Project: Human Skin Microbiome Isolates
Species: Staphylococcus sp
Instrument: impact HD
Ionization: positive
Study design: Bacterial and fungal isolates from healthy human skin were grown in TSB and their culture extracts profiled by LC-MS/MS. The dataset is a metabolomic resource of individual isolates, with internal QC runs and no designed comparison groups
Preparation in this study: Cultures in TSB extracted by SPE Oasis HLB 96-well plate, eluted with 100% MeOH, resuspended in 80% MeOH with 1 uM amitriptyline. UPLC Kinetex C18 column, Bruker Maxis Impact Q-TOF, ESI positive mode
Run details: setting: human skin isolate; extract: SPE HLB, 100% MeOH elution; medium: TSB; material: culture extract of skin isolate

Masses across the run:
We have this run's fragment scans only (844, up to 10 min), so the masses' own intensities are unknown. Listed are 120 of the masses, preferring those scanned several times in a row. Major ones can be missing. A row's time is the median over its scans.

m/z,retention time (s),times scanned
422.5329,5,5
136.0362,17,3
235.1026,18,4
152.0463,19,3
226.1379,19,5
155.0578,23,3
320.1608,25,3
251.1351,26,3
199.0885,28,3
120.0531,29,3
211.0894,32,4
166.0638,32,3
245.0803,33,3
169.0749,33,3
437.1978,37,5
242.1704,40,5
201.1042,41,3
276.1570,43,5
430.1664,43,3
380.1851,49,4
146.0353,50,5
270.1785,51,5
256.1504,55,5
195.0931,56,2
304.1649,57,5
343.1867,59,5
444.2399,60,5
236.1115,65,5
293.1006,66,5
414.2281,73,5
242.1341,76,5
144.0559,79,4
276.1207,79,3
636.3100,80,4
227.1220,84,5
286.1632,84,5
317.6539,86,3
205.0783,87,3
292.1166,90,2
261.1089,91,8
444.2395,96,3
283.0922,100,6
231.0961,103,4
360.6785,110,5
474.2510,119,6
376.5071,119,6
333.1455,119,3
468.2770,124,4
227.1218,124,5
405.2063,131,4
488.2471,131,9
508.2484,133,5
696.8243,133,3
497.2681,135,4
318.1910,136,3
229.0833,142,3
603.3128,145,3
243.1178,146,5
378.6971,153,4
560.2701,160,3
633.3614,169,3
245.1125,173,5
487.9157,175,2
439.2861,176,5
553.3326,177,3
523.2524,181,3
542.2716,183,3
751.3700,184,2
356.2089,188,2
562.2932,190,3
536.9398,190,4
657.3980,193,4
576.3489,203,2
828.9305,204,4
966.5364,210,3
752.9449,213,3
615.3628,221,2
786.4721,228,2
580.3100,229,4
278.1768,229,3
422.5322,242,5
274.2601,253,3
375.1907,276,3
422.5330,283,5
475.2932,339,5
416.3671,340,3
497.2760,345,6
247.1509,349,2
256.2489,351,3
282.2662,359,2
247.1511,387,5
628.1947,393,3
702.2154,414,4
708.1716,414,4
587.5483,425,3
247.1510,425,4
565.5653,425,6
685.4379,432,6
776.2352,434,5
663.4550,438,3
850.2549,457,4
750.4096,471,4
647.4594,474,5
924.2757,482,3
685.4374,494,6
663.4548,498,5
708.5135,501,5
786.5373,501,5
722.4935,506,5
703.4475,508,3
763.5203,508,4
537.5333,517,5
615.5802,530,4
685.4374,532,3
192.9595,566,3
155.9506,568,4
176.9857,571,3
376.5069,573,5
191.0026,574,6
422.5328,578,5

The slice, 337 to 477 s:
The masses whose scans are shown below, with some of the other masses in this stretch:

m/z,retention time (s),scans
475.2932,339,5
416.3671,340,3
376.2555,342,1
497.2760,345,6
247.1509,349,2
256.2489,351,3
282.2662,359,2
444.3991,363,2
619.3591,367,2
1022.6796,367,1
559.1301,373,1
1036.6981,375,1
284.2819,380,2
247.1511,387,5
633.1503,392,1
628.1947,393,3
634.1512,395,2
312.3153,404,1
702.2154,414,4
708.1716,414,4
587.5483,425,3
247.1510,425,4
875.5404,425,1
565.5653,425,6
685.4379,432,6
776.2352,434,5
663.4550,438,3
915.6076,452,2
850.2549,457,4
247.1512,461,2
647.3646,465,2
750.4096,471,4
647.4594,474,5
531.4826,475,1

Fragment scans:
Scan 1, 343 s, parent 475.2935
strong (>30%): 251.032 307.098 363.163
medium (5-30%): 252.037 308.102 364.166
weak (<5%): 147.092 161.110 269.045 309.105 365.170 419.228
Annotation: Best ion formula, uncertain: C26H35N8O+. This ion alone may not settle the call. Some main peaks are unassigned, so the spectrum may be mixed.

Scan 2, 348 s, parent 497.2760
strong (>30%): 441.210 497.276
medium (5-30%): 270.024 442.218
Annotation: Best ion formula, uncertain: C27H37N4O5+. A better scan would help confirm this.

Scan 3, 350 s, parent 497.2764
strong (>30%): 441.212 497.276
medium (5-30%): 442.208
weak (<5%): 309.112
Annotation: Best ion formula, uncertain: C26H34N8NaO+. A better scan would help confirm this. Estimated probability 0.76.
Annotated peaks:
- 497.276 C26H34N8NaO+ precursor
- 441.212 C22H26N8NaO+ (C4H8 lost)
- 309.112 C18H14N4Na+ (C8H20N4O lost)

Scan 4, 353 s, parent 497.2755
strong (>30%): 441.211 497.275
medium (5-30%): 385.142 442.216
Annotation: Best ion formula, uncertain: C27H37N4O5+. A better scan would help confirm this.

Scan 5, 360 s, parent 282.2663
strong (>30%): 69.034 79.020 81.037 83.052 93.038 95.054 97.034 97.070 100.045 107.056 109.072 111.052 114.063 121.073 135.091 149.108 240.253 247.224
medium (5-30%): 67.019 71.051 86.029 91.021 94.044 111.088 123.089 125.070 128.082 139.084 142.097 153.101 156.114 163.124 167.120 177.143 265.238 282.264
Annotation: No formula scored well. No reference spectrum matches.

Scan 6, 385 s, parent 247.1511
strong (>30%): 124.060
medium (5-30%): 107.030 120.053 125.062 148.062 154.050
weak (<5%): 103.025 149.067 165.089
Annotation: No formula scored well. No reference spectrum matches.

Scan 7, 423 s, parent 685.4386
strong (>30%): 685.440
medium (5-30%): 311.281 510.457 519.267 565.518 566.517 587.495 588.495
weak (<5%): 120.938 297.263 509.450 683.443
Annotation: Best ion formula, uncertain: C42H63NaO4P+. This ion alone may not settle the call.

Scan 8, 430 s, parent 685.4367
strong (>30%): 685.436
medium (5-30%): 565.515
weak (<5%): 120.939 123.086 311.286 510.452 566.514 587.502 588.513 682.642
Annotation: Best ion formula, uncertain: C37H67O7P2+. A better scan would help confirm this.

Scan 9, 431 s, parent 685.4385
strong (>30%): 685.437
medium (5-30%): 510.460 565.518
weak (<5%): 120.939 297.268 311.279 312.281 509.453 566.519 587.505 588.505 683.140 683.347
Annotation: Best ion formula, uncertain: C37H67O7P2+. A better scan would help confirm this.

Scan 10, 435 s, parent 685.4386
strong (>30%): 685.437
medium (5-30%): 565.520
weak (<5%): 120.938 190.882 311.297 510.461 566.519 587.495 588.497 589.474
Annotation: Best ion formula, uncertain: C37H67O7P2+. A better scan would help confirm this.

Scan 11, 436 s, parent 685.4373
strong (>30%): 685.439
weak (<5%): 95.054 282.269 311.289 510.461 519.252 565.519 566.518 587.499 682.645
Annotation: Best ion formula, uncertain: C37H67O7P2+. A better scan would help confirm this.

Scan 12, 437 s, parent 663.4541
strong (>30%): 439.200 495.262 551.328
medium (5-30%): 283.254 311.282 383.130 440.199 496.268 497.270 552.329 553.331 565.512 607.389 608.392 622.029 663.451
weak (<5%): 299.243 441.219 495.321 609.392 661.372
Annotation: Composition C42H64O4P+; not identified further. A better scan would help confirm this.

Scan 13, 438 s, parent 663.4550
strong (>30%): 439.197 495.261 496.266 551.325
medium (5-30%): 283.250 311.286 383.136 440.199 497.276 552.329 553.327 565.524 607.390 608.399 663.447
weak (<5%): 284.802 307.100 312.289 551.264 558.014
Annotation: Composition C42H64O4P+; not identified further. A better scan would help confirm this.

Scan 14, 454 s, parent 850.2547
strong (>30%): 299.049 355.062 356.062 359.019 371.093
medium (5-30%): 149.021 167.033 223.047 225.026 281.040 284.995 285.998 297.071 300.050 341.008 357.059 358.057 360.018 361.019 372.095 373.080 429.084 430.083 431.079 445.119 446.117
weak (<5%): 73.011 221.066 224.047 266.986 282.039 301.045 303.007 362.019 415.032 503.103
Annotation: Best ion formula, uncertain: C42H44NO18+. This ion alone may not settle the call. Estimated probability 0.78.
Annotated peaks:
- 445.119 C15H25O15+
- 430.083 C13H20NO15+
- 429.084 C24H15NO7+•
- 362.019 C8H12NO15+
- 360.018 C9H12O15+•
- 357.059 C18H13O8+
- 282.039 C15H8NO5+
- 223.047 C10H9NO5+•
- 167.033 C8H7O4+

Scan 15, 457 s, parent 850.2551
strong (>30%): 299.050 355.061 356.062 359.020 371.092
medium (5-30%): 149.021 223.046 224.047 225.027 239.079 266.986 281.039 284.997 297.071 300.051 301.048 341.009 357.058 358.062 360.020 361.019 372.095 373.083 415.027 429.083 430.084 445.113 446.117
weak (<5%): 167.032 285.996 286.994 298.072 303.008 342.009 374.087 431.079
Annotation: Best ion formula, uncertain: C42H44NO18+. This ion alone may not settle the call. Estimated probability 0.76.
Annotated peaks:
- 445.113 C22H21O10+
- 429.083 C24H15NO7+•
- 371.092 C23H15O5+
- 361.019 C16H9O10+
- 360.020 C12H10NO12+
- 284.997 C6H7NO12+•

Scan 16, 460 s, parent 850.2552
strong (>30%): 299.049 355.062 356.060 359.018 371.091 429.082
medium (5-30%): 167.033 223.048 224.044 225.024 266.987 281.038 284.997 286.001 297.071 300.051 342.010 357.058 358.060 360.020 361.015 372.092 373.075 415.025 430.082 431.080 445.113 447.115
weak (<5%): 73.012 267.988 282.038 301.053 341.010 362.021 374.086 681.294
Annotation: Best ion formula, uncertain: C42H44NO18+. This ion alone may not settle the call. Estimated probability 0.77.
Annotated peaks:
- 445.113 C22H21O10+
- 430.082 C13H20NO15+
- 429.082 C21H17O10+
- 373.075 C15H17O11+
- 371.091 C23H15O5+
- 356.060 C11H16O13+•
- 342.010 C12H8NO11+
- 284.997 C6H7NO12+•
- 225.024 C6H9O9+
- 223.048 C10H9NO5+•
- 167.033 C8H7O4+

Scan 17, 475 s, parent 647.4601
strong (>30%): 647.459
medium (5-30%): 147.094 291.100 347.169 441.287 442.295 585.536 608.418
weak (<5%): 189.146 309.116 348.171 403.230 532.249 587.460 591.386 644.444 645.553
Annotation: Best ion formula, uncertain: C42H64O3P+. This spectrum alone may not be enough to confirm it.

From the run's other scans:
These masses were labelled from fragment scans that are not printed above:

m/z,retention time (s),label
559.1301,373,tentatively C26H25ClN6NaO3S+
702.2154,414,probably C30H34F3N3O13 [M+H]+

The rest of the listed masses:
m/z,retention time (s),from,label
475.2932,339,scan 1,tentatively C26H35N8O+ (the spectrum may be mixed)
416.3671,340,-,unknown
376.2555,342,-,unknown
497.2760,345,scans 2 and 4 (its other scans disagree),tentatively C27H37N4O5+
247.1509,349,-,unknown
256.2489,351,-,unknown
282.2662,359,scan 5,unknown
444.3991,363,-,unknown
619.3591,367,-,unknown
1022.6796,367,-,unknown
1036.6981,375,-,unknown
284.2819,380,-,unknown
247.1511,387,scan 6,unknown
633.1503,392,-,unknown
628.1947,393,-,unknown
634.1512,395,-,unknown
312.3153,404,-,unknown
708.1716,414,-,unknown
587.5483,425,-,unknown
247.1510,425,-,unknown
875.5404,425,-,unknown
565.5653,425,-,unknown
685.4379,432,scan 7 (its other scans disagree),tentatively C42H63NaO4P+
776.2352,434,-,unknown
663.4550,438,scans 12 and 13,probably C42H64O4P+
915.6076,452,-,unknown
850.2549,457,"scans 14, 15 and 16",tentatively C42H44NO18+
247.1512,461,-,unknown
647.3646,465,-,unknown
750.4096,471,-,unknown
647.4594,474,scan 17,tentatively C42H64O3P+
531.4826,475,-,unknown